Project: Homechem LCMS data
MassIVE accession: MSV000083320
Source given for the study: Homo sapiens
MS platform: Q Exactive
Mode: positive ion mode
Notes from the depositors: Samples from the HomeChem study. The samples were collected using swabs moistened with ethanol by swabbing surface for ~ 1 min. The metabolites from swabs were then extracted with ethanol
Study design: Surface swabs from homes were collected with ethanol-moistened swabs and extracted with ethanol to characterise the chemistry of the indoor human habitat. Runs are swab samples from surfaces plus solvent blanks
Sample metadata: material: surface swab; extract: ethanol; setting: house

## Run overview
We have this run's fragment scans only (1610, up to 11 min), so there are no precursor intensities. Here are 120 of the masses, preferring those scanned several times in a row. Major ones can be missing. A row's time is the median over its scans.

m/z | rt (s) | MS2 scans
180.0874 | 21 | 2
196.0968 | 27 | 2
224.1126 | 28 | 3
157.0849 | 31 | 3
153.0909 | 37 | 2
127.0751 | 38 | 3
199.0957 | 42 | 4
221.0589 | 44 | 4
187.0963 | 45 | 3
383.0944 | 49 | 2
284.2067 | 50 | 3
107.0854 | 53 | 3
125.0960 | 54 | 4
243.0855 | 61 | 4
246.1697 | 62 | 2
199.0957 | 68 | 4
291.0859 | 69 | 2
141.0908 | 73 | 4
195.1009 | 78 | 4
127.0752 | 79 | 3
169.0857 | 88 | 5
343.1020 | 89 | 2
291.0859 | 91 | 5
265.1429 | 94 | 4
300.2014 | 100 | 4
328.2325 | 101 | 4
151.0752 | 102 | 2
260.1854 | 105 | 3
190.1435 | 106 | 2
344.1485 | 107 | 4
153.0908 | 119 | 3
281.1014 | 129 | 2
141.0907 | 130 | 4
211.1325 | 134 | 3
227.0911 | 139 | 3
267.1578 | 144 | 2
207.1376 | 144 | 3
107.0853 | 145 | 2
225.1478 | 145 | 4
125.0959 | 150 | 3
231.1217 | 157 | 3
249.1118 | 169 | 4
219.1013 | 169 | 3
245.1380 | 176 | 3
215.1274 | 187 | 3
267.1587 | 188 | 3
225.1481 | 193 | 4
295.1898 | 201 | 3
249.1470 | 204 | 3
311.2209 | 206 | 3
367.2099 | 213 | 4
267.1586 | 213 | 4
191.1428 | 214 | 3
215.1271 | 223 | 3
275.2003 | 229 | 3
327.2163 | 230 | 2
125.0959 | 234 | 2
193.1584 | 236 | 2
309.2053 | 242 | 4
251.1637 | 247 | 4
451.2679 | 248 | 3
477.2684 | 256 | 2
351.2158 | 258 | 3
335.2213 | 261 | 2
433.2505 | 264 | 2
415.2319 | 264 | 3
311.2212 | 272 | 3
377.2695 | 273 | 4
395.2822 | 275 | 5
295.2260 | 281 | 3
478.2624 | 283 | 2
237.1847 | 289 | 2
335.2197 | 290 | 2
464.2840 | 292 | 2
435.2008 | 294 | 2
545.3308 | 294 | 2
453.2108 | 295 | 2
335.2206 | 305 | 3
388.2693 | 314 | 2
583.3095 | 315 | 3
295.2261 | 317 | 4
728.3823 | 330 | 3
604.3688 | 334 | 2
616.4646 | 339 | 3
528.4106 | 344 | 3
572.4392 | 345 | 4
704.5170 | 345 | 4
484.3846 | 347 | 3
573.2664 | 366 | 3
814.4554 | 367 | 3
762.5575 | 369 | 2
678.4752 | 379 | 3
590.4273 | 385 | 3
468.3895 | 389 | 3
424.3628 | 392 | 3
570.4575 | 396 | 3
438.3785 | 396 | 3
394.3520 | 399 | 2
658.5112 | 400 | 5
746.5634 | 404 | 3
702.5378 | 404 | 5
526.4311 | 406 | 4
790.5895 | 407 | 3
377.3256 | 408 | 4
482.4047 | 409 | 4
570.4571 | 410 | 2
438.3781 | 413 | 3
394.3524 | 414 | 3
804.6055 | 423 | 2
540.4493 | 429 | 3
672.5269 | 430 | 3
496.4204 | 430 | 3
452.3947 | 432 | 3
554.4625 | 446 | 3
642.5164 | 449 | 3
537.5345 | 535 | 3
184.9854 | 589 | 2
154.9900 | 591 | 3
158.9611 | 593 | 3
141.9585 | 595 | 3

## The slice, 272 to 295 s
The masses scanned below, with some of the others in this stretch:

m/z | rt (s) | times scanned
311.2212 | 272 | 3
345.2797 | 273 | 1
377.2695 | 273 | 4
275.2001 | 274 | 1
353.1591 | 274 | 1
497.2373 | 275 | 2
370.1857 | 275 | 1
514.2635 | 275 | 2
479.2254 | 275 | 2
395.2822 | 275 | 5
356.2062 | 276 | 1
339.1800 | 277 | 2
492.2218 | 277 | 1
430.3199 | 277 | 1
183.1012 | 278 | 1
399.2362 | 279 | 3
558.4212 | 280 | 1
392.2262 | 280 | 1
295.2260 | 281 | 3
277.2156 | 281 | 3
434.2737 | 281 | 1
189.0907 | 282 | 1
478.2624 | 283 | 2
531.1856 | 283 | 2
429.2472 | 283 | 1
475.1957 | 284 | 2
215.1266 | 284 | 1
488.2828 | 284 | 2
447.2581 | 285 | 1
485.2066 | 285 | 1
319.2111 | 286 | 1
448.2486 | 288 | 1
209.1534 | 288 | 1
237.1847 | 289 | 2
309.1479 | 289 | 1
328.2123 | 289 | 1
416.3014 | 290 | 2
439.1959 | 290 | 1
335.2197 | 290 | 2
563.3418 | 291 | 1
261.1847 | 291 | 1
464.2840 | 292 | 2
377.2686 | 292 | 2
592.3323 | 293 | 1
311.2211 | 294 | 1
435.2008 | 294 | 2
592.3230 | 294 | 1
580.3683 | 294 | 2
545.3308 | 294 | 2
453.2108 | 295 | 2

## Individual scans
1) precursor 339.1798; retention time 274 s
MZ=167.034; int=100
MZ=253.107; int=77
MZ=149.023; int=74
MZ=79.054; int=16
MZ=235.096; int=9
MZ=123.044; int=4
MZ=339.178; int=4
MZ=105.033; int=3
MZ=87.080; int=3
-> The ion is C18H27O6+. Likely class: Benzene and substituted derivatives.
Peaks: 79.054 = C6H7+ | 149.023 = C8H5O3+ loss of C10H22O3 | 167.034 = C8H7O4+ loss of C10H20O2 | 235.096 = C13H15O4+ loss of C5H12O2 | 253.107 = C13H17O5+ loss of C5H10O | 339.178 = precursor

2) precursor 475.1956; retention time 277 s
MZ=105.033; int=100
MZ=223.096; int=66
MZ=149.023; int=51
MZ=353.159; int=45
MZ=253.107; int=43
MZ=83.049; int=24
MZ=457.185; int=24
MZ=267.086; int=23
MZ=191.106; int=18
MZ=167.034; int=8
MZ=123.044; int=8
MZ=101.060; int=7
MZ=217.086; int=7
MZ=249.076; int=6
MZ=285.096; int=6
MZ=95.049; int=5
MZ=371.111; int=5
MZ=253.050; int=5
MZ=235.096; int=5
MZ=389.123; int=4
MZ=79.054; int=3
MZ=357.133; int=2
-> Ion formula probably C25H31O9+.
Peaks: 83.049 = C5H7O+ | 95.049 = C6H7O+ | 101.060 = C5H9O2+ | 105.033 = C7H5O+ | 123.044 = C7H7O2+ | 149.023 = C8H5O3+ | 167.034 = C8H7O4+ | 191.106 = C12H15O2+ | 217.086 = C13H13O3+ | 223.096 = C12H15O4+ | 235.096 = C13H15O4+ | 249.076 = C13H13O5+ | 253.107 = C13H17O5+ | 267.086 = C13H15O6+ | 285.096 = C13H17O7+ loss of C12H14O2 | 353.159 = C18H25O7+ loss of C7H6O2 | 371.111 = C20H19O7+ loss of C5H12O2 | 389.123 = C20H21O8+ loss of C5H10O | 457.185 = C25H29O8+ loss of H2O

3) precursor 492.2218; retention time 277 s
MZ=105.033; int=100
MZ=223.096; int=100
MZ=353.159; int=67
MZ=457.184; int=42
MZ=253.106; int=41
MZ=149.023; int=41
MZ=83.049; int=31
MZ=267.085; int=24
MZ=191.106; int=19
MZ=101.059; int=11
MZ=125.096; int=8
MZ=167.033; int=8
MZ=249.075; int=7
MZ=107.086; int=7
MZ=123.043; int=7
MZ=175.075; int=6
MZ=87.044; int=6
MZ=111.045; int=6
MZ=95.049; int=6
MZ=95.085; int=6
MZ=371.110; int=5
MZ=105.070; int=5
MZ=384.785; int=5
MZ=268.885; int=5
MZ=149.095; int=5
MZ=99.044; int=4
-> Ion formula probably C25H34NO9+.
Peaks: 83.049 = C5H7O+ | 87.044 = C4H7O2+ | 95.049 = C6H7O+ | 95.085 = C7H11+ | 99.044 = C5H7O2+ | 101.059 = C5H9O2+ | 105.033 = C7H5O+ | 105.070 = C8H9+ | 107.086 = C8H11+ | 111.045 = C6H7O2+ | 123.043 = C7H7O2+ | 125.096 = C8H13O+ | 149.023 = C8H5O3+ | 149.095 = C10H13O+ | 167.033 = C8H7O4+ | 175.075 = C11H11O2+ | 191.106 = C12H15O2+ | 223.096 = C12H15O4+ | 249.075 = C13H13O5+ | 253.106 = C13H17O5+ | 353.159 = C18H25O7+ loss of C7H9NO2 | 457.184 = C25H29O8+ loss of H2O + NH3

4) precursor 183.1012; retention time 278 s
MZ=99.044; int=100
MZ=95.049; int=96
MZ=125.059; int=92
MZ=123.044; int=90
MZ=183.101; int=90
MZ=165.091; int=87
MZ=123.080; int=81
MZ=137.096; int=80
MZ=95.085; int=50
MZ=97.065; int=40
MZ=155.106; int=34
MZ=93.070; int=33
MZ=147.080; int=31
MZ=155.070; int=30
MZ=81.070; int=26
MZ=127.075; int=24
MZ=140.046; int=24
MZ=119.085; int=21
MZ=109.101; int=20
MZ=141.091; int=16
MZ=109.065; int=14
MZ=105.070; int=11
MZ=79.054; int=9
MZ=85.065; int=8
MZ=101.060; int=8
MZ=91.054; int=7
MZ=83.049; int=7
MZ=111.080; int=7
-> The ion is C10H15O3+.
Peaks: 79.054 = C6H7+ loss of C4H8O3 | 81.070 = C6H9+ loss of C4H6O3 | 83.049 = C5H7O+ loss of C5H8O2 | 85.065 = C5H9O+ loss of C5H6O2 | 91.054 = C7H7+ loss of C3H8O3 | 93.070 = C7H9+ loss of C3H6O3 | 95.049 = C6H7O+ loss of C4H8O2 | 95.085 = C7H11+ loss of C3H4O3 | 97.065 = C6H9O+ loss of C4H6O2 | 99.044 = C5H7O2+ loss of C5H8O | 101.060 = C5H9O2+ loss of C5H6O | 105.070 = C8H9+ loss of C2H6O3 | 109.065 = C7H9O+ loss of C3H6O2 | 109.101 = C8H13+ loss of C2H2O3 | 111.080 = C7H11O+ loss of C3H4O2 | 119.085 = C9H11+ loss of CH2O2 + H2O | 123.044 = C7H7O2+ loss of C3H8O | 123.080 = C8H11O+ loss of C2H4O2 | 125.059 = C7H9O2+ loss of C3H6O | 127.075 = C7H11O2+ loss of C3H4O | 137.096 = C9H13O+ loss of CH2O2 | 140.046 = C7H8O3+• | 141.091 = C8H13O2+ loss of C2H2O | 147.080 = C10H11O+ loss of 2 H2O | 155.070 = C8H11O3+ loss of C2H4 | 155.106 = C9H15O2+ loss of CO | 165.091 = C10H13O2+ loss of H2O | 183.101 = precursor

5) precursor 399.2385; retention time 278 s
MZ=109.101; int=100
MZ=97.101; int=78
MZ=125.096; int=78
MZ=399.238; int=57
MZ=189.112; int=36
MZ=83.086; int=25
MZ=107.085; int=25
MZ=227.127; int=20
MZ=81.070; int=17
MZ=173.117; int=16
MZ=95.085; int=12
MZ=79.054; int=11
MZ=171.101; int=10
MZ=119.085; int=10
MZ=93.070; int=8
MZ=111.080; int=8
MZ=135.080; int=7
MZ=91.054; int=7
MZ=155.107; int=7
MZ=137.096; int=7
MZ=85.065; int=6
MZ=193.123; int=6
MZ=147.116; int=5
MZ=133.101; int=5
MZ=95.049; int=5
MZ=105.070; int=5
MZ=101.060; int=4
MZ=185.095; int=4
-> C21H35O7+; most likely C21H34O7 as [M+H]+. No structure assigned.
Peaks: 79.054 = C6H7+ | 81.070 = C6H9+ | 83.086 = C6H11+ | 85.065 = C5H9O+ | 91.054 = C7H7+ | 93.070 = C7H9+ | 95.049 = C6H7O+ | 95.085 = C7H11+ | 97.101 = C7H13+ | 101.060 = C5H9O2+ | 105.070 = C8H9+ | 107.085 = C8H11+ | 109.101 = C8H13+ | 111.080 = C7H11O+ | 119.085 = C9H11+ | 125.096 = C8H13O+ | 133.101 = C10H13+ | 135.080 = C9H11O+ | 137.096 = C9H13O+ | 147.116 = C11H15+ | 155.107 = C9H15O2+ | 171.101 = C9H15O3+ | 173.117 = C9H17O3+ | 185.095 = C13H13O+ | 189.112 = C9H17O4+ | 193.123 = C12H17O2+ | 227.127 = C12H19O4+ loss of C9H16O3 | 399.238 = precursor

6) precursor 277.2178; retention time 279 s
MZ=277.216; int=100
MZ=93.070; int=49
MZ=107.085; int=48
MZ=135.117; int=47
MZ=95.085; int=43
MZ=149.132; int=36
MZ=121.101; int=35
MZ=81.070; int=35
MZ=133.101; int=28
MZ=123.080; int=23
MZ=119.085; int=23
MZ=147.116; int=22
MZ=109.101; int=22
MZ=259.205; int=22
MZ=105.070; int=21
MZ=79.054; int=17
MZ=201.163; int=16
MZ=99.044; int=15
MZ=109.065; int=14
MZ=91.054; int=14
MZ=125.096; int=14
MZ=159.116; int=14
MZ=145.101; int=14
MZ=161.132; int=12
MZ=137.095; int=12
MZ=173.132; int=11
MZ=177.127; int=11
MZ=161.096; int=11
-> Fragments with one fitting formula: 173.132 C13H17+, 149.132 C11H17+, 147.116 C11H15+, 145.101 C11H13+, 135.117 C10H15+, 133.101 C10H13+, 125.096 C8H13O+, 123.080 C8H11O+, 121.101 C9H13+, 119.085 C9H11+, 109.101 C8H13+, 109.065 C7H9O+, 107.085 C8H11+, 105.070 C8H9+, 99.044 C5H7O2+, 95.085 C7H11+, 93.070 C7H9+, 91.054 C7H7+, 81.070 C6H9+, 79.054 C6H7+. Often a marker: 91.054 (benzyl or tropylium); isomers are possible.

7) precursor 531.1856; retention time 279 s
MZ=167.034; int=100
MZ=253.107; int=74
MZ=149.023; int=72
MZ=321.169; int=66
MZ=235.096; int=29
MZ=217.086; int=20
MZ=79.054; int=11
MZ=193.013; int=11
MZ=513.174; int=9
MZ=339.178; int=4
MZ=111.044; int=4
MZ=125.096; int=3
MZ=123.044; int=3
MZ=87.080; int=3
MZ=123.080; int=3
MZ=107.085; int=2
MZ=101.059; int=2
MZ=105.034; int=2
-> Ion formula probably C27H31O11+.
Peaks: 79.054 = C6H7+ | 111.044 = C6H7O2+ | 149.023 = C8H5O3+ | 167.034 = C8H7O4+ | 193.013 = C9H5O5+ | 217.086 = C13H13O3+ | 235.096 = C13H15O4+ | 253.107 = C13H17O5+ | 321.169 = C18H25O5+ | 513.174 = C27H29O10+ loss of H2O

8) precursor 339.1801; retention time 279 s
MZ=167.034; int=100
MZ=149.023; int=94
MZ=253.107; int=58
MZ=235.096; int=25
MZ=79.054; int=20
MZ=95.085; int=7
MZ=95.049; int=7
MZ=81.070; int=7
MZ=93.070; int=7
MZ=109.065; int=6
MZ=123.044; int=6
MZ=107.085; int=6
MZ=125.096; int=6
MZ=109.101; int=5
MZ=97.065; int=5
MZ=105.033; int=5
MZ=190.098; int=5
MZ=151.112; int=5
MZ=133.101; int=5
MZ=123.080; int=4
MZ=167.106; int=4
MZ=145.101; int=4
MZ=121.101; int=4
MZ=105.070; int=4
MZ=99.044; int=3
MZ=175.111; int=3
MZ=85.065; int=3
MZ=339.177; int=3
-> C18H27O6+; most likely C18H26O6 as [M+H]+. No structure assigned. Likely class: Benzene and substituted derivatives.
Peaks: 79.054 = C6H7+ | 81.070 = C6H9+ | 93.070 = C7H9+ | 95.049 = C6H7O+ | 95.085 = C7H11+ | 97.065 = C6H9O+ | 105.033 = C7H5O+ | 107.085 = C8H11+ | 109.065 = C7H9O+ | 109.101 = C8H13+ | 123.044 = C7H7O2+ | 123.080 = C8H11O+ | 125.096 = C8H13O+ | 133.101 = C10H13+ | 149.023 = C8H5O3+ loss of C10H22O3 | 151.112 = C10H15O+ loss of C8H12O5 | 167.034 = C8H7O4+ loss of C10H20O2 | 167.106 = C10H15O2+ loss of C8H12O4 | 235.096 = C13H15O4+ loss of C5H12O2 | 253.107 = C13H17O5+ loss of C5H10O | 339.177 = precursor
Structure candidates for C18H26O6 [M+H]+, most likely first: bis(3-hydroxy-2,2-dimethylpropyl) benzene-1,4-dicarboxylate, CC(C)(CO)COC(=O)c1ccc(C(=O)OCC(C)(C)CO)cc1 (0.18) | bis(5-hydroxypentyl) benzene-1,4-dicarboxylate, O=C(OCCCCCO)c1ccc(C(=O)OCCCCCO)cc1 (0.11) | none of these (0.71)

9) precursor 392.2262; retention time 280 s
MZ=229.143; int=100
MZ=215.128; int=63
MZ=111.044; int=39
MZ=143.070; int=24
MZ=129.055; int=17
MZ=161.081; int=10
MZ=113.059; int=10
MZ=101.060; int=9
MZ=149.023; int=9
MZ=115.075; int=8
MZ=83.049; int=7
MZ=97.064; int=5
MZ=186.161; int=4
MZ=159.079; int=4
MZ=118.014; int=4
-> C18H34NO8+; most likely C18H30O8 as [M+NH4]+. No structure assigned. Likely class: Carboxylic acids and derivatives.
Peaks: 83.049 = C5H7O+ | 97.064 = C6H9O+ | 101.060 = C5H9O2+ | 111.044 = C6H7O2+ | 113.059 = C6H9O2+ | 115.075 = C6H11O2+ | 129.055 = C6H9O3+ | 143.070 = C7H11O3+ | 149.023 = C8H5O3+ | 161.081 = C7H13O4+ | 215.128 = C11H19O4+ loss of C7H15NO4 | 229.143 = C12H21O4+ loss of C6H13NO4
Structure candidates for C18H30O8 [M+NH4]+, most likely first: CC(C)(COC(=O)CCCCCC(=O)O)COC(=O)CCCCC(=O)O (in silico) (0.15) | none of these (0.85)

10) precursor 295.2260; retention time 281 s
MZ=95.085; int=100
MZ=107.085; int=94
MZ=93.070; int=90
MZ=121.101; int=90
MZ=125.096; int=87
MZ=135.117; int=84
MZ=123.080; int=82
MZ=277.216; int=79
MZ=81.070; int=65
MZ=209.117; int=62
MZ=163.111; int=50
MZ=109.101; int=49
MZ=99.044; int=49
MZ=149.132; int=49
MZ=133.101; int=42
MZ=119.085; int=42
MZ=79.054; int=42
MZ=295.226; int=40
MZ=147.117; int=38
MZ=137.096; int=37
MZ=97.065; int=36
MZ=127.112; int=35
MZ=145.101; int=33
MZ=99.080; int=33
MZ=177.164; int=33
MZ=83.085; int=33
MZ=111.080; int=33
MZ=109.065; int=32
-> The ion is C18H31O3+.
Peaks: 79.054 = C6H7+ | 81.070 = C6H9+ | 83.085 = C6H11+ | 93.070 = C7H9+ | 95.085 = C7H11+ | 97.065 = C6H9O+ loss of C12H22O2 | 99.044 = C5H7O2+ loss of C13H24O | 99.080 = C6H11O+ loss of C12H20O2 | 107.085 = C8H11+ loss of C10H20O3 | 109.065 = C7H9O+ loss of C11H22O2 | 109.101 = C8H13+ loss of C10H18O3 | 111.080 = C7H11O+ loss of C11H20O2 | 119.085 = C9H11+ loss of C9H20O3 | 121.101 = C9H13+ loss of C9H18O3 | 123.080 = C8H11O+ loss of C10H20O2 | 125.096 = C8H13O+ loss of C10H18O2 | 127.112 = C8H15O+ loss of C10H16O2 | 133.101 = C10H13+ loss of C8H18O3 | 135.117 = C10H15+ loss of C8H16O3 | 137.096 = C9H13O+ loss of C9H18O2 | 145.101 = C11H13+ | 147.117 = C11H15+ loss of C7H16O3 | 149.132 = C11H17+ loss of C7H14O3 | 163.111 = C11H15O+ loss of C7H16O2 | 177.164 = C13H21+ loss of C5H10O3 | 209.117 = C12H17O3+ loss of C6H14 | 277.216 = C18H29O2+ loss of H2O | 295.226 = precursor

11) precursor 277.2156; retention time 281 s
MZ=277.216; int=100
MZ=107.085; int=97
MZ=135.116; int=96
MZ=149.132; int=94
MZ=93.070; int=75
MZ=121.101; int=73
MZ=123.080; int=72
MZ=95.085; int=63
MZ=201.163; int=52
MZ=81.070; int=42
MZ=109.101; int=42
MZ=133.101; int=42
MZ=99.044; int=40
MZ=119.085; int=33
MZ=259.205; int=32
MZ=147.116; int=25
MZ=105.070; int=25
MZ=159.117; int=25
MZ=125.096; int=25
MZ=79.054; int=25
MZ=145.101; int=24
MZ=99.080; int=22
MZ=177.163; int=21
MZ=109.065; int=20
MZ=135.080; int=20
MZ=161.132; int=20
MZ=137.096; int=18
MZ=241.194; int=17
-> The ion is C18H29O2+. Likely class: Prenol lipids.
Peaks: 79.054 = C6H7+ loss of C12H22O2 | 81.070 = C6H9+ loss of C12H20O2 | 93.070 = C7H9+ loss of C11H20O2 | 95.085 = C7H11+ loss of C11H18O2 | 99.044 = C5H7O2+ loss of C13H22 | 99.080 = C6H11O+ loss of C12H18O | 105.070 = C8H9+ loss of C10H20O2 | 107.085 = C8H11+ loss of C10H18O2 | 109.065 = C7H9O+ loss of C11H20O | 109.101 = C8H13+ loss of C10H16O2 | 119.085 = C9H11+ loss of C9H18O2 | 121.101 = C9H13+ loss of C9H16O2 | 123.080 = C8H11O+ loss of C10H18O | 125.096 = C8H13O+ loss of C10H16O | 133.101 = C10H13+ loss of C8H16O2 | 135.080 = C9H11O+ loss of C9H18O | 135.116 = C10H15+ loss of C8H14O2 | 137.096 = C9H13O+ loss of C9H16O | 145.101 = C11H13+ loss of C7H16O2 | 147.116 = C11H15+ loss of C7H14O2 | 149.132 = C11H17+ loss of C7H12O2 | 159.117 = C12H15+ loss of C6H14O2 | 161.132 = C12H17+ loss of C6H12O2 | 177.163 = C13H21+ loss of C5H8O2 | 201.163 = C15H21+ loss of C3H8O2 | 241.194 = C18H25+ loss of 2 H2O | 259.205 = C18H27O+ loss of H2O | 277.216 = precursor

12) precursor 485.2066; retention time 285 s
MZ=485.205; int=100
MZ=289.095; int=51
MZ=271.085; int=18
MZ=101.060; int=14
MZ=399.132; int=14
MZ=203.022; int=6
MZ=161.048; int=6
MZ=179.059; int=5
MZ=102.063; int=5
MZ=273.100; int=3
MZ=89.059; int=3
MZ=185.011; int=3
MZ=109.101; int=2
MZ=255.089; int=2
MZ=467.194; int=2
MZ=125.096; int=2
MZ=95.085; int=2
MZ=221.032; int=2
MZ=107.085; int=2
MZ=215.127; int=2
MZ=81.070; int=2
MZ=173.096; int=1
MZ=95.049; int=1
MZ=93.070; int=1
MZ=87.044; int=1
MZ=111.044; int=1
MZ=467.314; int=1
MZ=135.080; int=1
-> Fragments with one fitting formula: 101.060 C5H9O2+, 89.059 C4H9O2+.

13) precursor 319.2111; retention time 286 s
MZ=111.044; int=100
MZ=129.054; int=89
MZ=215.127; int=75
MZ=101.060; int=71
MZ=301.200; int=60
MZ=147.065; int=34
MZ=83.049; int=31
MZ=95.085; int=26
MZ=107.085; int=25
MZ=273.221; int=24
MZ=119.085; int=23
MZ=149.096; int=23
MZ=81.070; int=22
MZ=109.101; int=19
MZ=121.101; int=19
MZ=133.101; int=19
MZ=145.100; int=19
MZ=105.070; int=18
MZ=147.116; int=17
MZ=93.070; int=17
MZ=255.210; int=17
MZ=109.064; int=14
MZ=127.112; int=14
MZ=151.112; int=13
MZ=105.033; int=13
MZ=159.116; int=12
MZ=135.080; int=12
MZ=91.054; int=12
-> Ion formula probably C16H31O6+. Another ion of the same compound would help confirm this.
Peaks: 81.070 = C6H9+ | 83.049 = C5H7O+ | 91.054 = C7H7+ | 93.070 = C7H9+ | 95.085 = C7H11+ | 101.060 = C5H9O2+ | 105.033 = C7H5O+ | 105.070 = C8H9+ | 107.085 = C8H11+ | 109.064 = C7H9O+ | 109.101 = C8H13+ | 111.044 = C6H7O2+ | 119.085 = C9H11+ | 121.101 = C9H13+ | 127.112 = C8H15O+ loss of C8H16O5 | 129.054 = C6H9O3+ loss of C10H22O3 | 133.101 = C10H13+ | 135.080 = C9H11O+ | 145.100 = C11H13+ | 147.065 = C6H11O4+ loss of C10H20O2 | 147.116 = C11H15+ | 149.096 = C10H13O+ | 151.112 = C10H15O+ | 159.116 = C12H15+ | 215.127 = C11H19O4+ loss of C5H12O2 | 301.200 = C16H29O5+ loss of H2O

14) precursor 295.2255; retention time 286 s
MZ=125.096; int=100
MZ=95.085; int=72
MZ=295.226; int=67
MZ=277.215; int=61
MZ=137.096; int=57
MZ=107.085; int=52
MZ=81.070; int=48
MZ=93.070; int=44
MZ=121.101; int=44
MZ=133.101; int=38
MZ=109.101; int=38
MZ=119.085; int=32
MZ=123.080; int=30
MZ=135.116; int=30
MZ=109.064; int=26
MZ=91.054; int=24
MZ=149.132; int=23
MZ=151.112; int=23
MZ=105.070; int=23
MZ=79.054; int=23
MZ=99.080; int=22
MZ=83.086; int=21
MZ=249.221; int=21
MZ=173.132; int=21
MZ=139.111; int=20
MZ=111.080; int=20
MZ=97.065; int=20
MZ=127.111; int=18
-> The ion is C18H31O3+.
Peaks: 79.054 = C6H7+ | 81.070 = C6H9+ | 83.086 = C6H11+ | 91.054 = C7H7+ | 93.070 = C7H9+ | 95.085 = C7H11+ | 97.065 = C6H9O+ loss of C12H22O2 | 99.080 = C6H11O+ loss of C12H20O2 | 105.070 = C8H9+ loss of C10H22O3 | 107.085 = C8H11+ loss of C10H20O3 | 109.064 = C7H9O+ loss of C11H22O2 | 109.101 = C8H13+ loss of C10H18O3 | 111.080 = C7H11O+ loss of C11H20O2 | 119.085 = C9H11+ loss of C9H20O3 | 121.101 = C9H13+ loss of C9H18O3 | 123.080 = C8H11O+ loss of C10H20O2 | 125.096 = C8H13O+ loss of C10H18O2 | 127.111 = C8H15O+ loss of C10H16O2 | 133.101 = C10H13+ loss of C8H18O3 | 135.116 = C10H15+ loss of C8H16O3 | 137.096 = C9H13O+ loss of C9H18O2 | 139.111 = C9H15O+ loss of C9H16O2 | 149.132 = C11H17+ loss of C7H14O3 | 151.112 = C10H15O+ loss of C8H16O2 | 249.221 = C17H29O+ loss of CH2O2 | 277.215 = C18H29O2+ loss of H2O | 295.226 = precursor

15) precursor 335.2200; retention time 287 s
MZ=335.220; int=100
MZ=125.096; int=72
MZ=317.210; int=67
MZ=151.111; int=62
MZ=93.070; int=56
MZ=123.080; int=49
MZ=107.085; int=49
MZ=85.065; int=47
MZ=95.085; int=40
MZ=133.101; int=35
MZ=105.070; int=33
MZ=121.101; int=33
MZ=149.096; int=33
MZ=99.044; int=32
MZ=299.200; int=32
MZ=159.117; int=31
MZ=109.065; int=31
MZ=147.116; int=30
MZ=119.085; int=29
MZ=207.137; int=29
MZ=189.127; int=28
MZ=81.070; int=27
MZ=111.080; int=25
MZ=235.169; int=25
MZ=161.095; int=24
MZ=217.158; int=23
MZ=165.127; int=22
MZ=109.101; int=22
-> The ion is C20H31O4+.
Peaks: 81.070 = C6H9+ | 85.065 = C5H9O+ | 93.070 = C7H9+ | 95.085 = C7H11+ | 99.044 = C5H7O2+ | 105.070 = C8H9+ | 107.085 = C8H11+ | 109.065 = C7H9O+ | 109.101 = C8H13+ | 111.080 = C7H11O+ | 119.085 = C9H11+ | 121.101 = C9H13+ | 123.080 = C8H11O+ | 125.096 = C8H13O+ | 133.101 = C10H13+ | 147.116 = C11H15+ loss of C9H16O4 | 149.096 = C10H13O+ loss of C10H18O3 | 151.111 = C10H15O+ loss of C10H16O3 | 159.117 = C12H15+ loss of C8H16O4 | 161.095 = C11H13O+ loss of C9H18O3 | 165.127 = C11H17O+ loss of C9H14O3 | 189.127 = C13H17O+ loss of C7H14O3 | 207.137 = C13H19O2+ loss of C7H12O2 | 217.158 = C15H21O+ loss of C5H10O3 | 235.169 = C15H23O2+ loss of C5H8O2 | 299.200 = C20H27O2+ loss of 2 H2O | 317.210 = C20H29O3+ loss of H2O | 335.220 = precursor

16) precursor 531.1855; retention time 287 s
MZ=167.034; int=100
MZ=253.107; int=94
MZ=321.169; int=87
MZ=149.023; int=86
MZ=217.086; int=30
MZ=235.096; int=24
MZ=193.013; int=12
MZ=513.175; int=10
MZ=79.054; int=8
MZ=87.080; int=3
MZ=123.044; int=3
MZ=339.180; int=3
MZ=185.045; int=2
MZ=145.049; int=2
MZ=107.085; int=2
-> Ion formula probably C27H31O11+.
Peaks: 79.054 = C6H7+ | 149.023 = C8H5O3+ | 167.034 = C8H7O4+ | 193.013 = C9H5O5+ | 217.086 = C13H13O3+ | 235.096 = C13H15O4+ | 253.107 = C13H17O5+ | 321.169 = C18H25O5+ | 513.175 = C27H29O10+ loss of H2O

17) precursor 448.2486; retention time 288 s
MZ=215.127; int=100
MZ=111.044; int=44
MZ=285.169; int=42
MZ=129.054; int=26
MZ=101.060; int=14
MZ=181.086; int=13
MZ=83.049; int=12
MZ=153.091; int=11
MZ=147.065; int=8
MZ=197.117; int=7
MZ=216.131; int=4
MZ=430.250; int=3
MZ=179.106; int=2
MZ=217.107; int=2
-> Fragments with one fitting formula: 147.065 C6H11O4+, 129.054 C6H9O3+, 111.044 C6H7O2+, 101.060 C5H9O2+, 83.049 C5H7O+.

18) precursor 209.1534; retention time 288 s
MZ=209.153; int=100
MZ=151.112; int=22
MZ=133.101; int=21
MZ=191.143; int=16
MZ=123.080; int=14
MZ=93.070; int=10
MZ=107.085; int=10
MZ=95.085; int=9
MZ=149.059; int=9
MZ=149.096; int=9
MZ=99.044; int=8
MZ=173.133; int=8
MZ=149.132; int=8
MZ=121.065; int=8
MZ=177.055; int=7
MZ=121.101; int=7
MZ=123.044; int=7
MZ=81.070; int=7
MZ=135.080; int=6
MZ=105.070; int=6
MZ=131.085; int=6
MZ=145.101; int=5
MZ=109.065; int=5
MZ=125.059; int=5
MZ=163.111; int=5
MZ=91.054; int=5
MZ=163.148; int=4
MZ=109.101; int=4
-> The ion is C13H21O2+.
Peaks: 81.070 = C6H9+ loss of C7H12O2 | 91.054 = C7H7+ loss of C6H14O2 | 93.070 = C7H9+ loss of C6H12O2 | 95.085 = C7H11+ loss of C6H10O2 | 99.044 = C5H7O2+ loss of C8H14 | 105.070 = C8H9+ loss of C5H12O2 | 107.085 = C8H11+ loss of C5H10O2 | 109.065 = C7H9O+ loss of C6H12O | 109.101 = C8H13+ loss of C5H8O2 | 121.065 = C8H9O+ loss of C5H12O | 121.101 = C9H13+ loss of C4H8O2 | 123.044 = C7H7O2+ loss of C6H14 | 123.080 = C8H11O+ loss of C5H10O | 125.059 = C7H9O2+ loss of C6H12 | 131.085 = C10H11+ | 133.101 = C10H13+ loss of C3H8O2 | 135.080 = C9H11O+ loss of C4H10O | 145.101 = C11H13+ | 149.096 = C10H13O+ loss of C3H8O | 149.132 = C11H17+ loss of C2H4O2 | 151.112 = C10H15O+ loss of C3H6O | 163.111 = C11H15O+ loss of C2H6O | 163.148 = C12H19+ loss of CH2O2 | 173.133 = C13H17+ loss of 2 H2O | 191.143 = C13H19O+ loss of H2O | 209.153 = precursor

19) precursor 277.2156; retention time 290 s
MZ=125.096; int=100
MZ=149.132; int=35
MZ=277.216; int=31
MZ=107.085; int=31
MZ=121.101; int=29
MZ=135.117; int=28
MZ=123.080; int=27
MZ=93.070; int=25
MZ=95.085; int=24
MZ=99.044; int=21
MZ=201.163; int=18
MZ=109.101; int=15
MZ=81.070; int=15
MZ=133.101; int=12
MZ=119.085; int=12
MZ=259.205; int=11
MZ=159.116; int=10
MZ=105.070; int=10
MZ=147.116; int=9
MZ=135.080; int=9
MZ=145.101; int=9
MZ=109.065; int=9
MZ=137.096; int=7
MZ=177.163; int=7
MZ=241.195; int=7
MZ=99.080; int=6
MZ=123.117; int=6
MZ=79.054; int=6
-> The ion is C18H29O2+. Likely class: Prenol lipids.
Peaks: 79.054 = C6H7+ loss of C12H22O2 | 81.070 = C6H9+ loss of C12H20O2 | 93.070 = C7H9+ loss of C11H20O2 | 95.085 = C7H11+ loss of C11H18O2 | 99.044 = C5H7O2+ loss of C13H22 | 99.080 = C6H11O+ loss of C12H18O | 105.070 = C8H9+ loss of C10H20O2 | 107.085 = C8H11+ loss of C10H18O2 | 109.065 = C7H9O+ loss of C11H20O | 109.101 = C8H13+ loss of C10H16O2 | 119.085 = C9H11+ loss of C9H18O2 | 121.101 = C9H13+ loss of C9H16O2 | 123.080 = C8H11O+ loss of C10H18O | 123.117 = C9H15+ loss of C9H14O2 | 125.096 = C8H13O+ loss of C10H16O | 133.101 = C10H13+ loss of C8H16O2 | 135.080 = C9H11O+ loss of C9H18O | 135.117 = C10H15+ loss of C8H14O2 | 137.096 = C9H13O+ loss of C9H16O | 145.101 = C11H13+ loss of C7H16O2 | 147.116 = C11H15+ loss of C7H14O2 | 149.132 = C11H17+ loss of C7H12O2 | 159.116 = C12H15+ loss of C6H14O2 | 177.163 = C13H21+ loss of C5H8O2 | 201.163 = C15H21+ loss of C3H8O2 | 241.195 = C18H25+ loss of 2 H2O | 259.205 = C18H27O+ loss of H2O | 277.216 = precursor

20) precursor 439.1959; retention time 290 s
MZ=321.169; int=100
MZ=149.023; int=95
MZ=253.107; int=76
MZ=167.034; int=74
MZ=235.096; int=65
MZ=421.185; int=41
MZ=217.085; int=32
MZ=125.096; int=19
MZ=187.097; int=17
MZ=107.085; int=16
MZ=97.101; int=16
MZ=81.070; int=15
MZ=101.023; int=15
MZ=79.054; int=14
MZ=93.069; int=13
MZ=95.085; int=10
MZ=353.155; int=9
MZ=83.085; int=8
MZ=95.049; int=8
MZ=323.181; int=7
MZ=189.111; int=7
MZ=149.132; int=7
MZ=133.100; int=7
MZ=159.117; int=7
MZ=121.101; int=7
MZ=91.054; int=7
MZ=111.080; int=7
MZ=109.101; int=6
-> Ion formula probably C22H31O9+.
Peaks: 79.054 = C6H7+ | 81.070 = C6H9+ | 83.085 = C6H11+ | 91.054 = C7H7+ | 93.069 = C7H9+ | 95.049 = C6H7O+ | 95.085 = C7H11+ | 97.101 = C7H13+ | 101.023 = C4H5O3+ | 107.085 = C8H11+ | 109.101 = C8H13+ | 111.080 = C7H11O+ | 121.101 = C9H13+ | 125.096 = C8H13O+ | 133.100 = C10H13+ | 149.023 = C8H5O3+ | 149.132 = C11H17+ | 159.117 = C12H15+ | 167.034 = C8H7O4+ | 187.097 = C9H15O4+ | 189.111 = C9H17O4+ | 217.085 = C13H13O3+ | 235.096 = C13H15O4+ | 253.107 = C13H17O5+ loss of C9H14O4 | 321.169 = C18H25O5+ loss of C4H6O4 | 421.185 = C22H29O8+ loss of H2O

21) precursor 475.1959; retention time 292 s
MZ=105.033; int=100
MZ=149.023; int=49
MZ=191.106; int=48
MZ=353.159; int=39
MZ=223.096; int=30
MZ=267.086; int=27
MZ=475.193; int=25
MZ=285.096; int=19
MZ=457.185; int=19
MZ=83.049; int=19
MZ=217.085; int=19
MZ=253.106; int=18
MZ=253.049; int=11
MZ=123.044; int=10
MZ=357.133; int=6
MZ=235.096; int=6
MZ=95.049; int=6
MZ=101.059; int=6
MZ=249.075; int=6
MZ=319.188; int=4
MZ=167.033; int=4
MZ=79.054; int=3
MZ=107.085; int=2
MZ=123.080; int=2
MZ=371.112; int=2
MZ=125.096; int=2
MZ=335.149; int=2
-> Ion formula probably C25H31O9+.
Peaks: 83.049 = C5H7O+ | 95.049 = C6H7O+ | 101.059 = C5H9O2+ | 105.033 = C7H5O+ | 123.044 = C7H7O2+ | 149.023 = C8H5O3+ | 191.106 = C12H15O2+ | 217.085 = C13H13O3+ | 223.096 = C12H15O4+ | 235.096 = C13H15O4+ | 249.075 = C13H13O5+ | 253.049 = C15H9O4+ | 253.106 = C13H17O5+ | 267.086 = C13H15O6+ | 285.096 = C13H17O7+ loss of C12H14O2 | 353.159 = C18H25O7+ loss of C7H6O2 | 357.133 = C20H21O6+ loss of C5H10O3 | 457.185 = C25H29O8+ loss of H2O | 475.193 = precursor

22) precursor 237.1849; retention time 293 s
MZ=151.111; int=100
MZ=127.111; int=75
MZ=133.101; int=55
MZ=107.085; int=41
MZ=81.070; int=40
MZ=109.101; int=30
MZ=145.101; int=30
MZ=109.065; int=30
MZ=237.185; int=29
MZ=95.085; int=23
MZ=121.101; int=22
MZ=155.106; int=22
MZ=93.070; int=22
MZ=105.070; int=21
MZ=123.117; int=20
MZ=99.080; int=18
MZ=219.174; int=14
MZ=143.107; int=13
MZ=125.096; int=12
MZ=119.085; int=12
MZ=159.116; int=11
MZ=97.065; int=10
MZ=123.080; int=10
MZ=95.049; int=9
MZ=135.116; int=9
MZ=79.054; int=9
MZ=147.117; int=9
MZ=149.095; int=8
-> The ion is C15H25O2+.
Peaks: 79.054 = C6H7+ loss of C9H18O2 | 81.070 = C6H9+ loss of C9H16O2 | 93.070 = C7H9+ loss of C8H16O2 | 95.049 = C6H7O+ loss of C9H18O | 95.085 = C7H11+ loss of C8H14O2 | 97.065 = C6H9O+ loss of C9H16O | 99.080 = C6H11O+ loss of C9H14O | 105.070 = C8H9+ loss of C7H16O2 | 107.085 = C8H11+ loss of C7H14O2 | 109.065 = C7H9O+ loss of C8H16O | 109.101 = C8H13+ loss of C7H12O2 | 119.085 = C9H11+ loss of C6H14O2 | 121.101 = C9H13+ loss of C6H12O2 | 123.080 = C8H11O+ loss of C7H14O | 123.117 = C9H15+ loss of C6H10O2 | 125.096 = C8H13O+ loss of C7H12O | 127.111 = C8H15O+ loss of C7H10O | 133.101 = C10H13+ loss of C5H12O2 | 135.116 = C10H15+ loss of C5H10O2 | 143.107 = C8H15O2+ loss of C7H10 | 147.117 = C11H15+ loss of C4H10O2 | 149.095 = C10H13O+ loss of C5H12O | 151.111 = C10H15O+ loss of C5H10O | 155.106 = C9H15O2+ loss of C6H10 | 159.116 = C12H15+ | 219.174 = C15H23O+ loss of H2O | 237.185 = precursor

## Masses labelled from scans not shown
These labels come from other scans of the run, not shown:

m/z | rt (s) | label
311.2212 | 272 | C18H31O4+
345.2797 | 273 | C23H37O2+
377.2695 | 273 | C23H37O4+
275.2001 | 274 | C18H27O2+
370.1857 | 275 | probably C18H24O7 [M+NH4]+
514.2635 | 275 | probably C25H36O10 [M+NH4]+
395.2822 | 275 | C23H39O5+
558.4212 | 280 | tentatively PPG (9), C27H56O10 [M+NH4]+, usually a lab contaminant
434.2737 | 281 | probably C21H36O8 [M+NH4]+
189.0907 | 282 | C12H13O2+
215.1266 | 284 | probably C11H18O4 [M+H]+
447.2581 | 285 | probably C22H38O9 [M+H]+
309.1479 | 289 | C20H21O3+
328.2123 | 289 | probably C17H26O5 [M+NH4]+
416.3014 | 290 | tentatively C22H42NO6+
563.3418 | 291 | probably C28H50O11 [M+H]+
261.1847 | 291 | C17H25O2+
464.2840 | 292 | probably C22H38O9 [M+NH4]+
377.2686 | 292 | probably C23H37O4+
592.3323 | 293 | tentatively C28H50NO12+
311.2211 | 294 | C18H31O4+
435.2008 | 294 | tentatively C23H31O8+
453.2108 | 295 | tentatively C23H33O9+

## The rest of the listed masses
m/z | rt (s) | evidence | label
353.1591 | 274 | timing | probably [M+H]+ of the molecule that gives 370.1857 (C18H24O7)
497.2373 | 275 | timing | probably [M+H]+ of the molecule that gives 514.2635 (C25H36O10)
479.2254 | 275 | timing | probably [M+H-H2O]+ of the molecule that gives 514.2635 (C25H36O10)
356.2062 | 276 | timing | probably [M+NH4]+ of the molecule that gives 339.1800 (C18H26O6)
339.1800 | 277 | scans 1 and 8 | probably C18H26O6 [M+H]+
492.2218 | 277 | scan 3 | tentatively C25H34NO9+
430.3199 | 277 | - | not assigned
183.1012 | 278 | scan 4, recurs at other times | C10H15O3+ (perhaps background, or a peak's tail)
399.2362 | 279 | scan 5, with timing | probably [M+H-H2O]+ of the molecule that gives 434.2737 (C21H36O8)
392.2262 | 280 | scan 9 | probably C18H30O8 [M+NH4]+
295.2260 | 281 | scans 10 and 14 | C18H31O3+
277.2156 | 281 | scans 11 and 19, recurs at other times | C18H29O2+ (perhaps background, or a peak's tail)
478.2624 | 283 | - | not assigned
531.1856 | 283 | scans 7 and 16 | tentatively C27H31O11+
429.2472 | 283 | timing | probably [2M+H]+ of the molecule that gives 215.1266 (C11H18O4)
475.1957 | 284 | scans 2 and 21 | tentatively C25H31O9+
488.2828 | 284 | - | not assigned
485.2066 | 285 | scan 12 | not assigned
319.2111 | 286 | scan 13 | tentatively C16H31O6+
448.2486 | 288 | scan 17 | not assigned
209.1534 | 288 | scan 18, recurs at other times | C13H21O2+ (perhaps background, or a peak's tail)
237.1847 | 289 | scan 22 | C15H25O2+
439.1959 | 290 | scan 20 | tentatively C22H31O9+
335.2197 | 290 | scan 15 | C20H31O4+
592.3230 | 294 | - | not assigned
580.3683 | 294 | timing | probably [M+NH4]+ of the molecule that gives 563.3418 (C28H50O11)
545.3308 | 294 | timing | probably [M+H-H2O]+ of the molecule that gives 563.3418 (C28H50O11)

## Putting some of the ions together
- At 275 s, 2 masses probably come from one molecule, C18H24O7: 370.1857 [M+NH4]+ and 353.1591 [M+H]+.
- At 275 s, 3 masses probably come from one molecule, C25H36O10: 514.2635 [M+NH4]+, 497.2373 [M+H]+ and 479.2254 [M+H-H2O]+.
- At 277 s, 2 masses probably come from one molecule, C18H26O6: 339.1800 [M+H]+ and 356.2062 [M+NH4]+.
- At 281 s, 2 masses probably come from one molecule, C21H36O8: 434.2737 [M+NH4]+ and 399.2362 [M+H-H2O]+.
- At 284 s, 2 masses probably come from one molecule, C11H18O4: 215.1266 [M+H]+ and 429.2472 [2M+H]+.
- At 291 s, 3 masses probably come from one molecule, C28H50O11: 563.3418 [M+H]+, 580.3683 [M+NH4]+ and 545.3308 [M+H-H2O]+.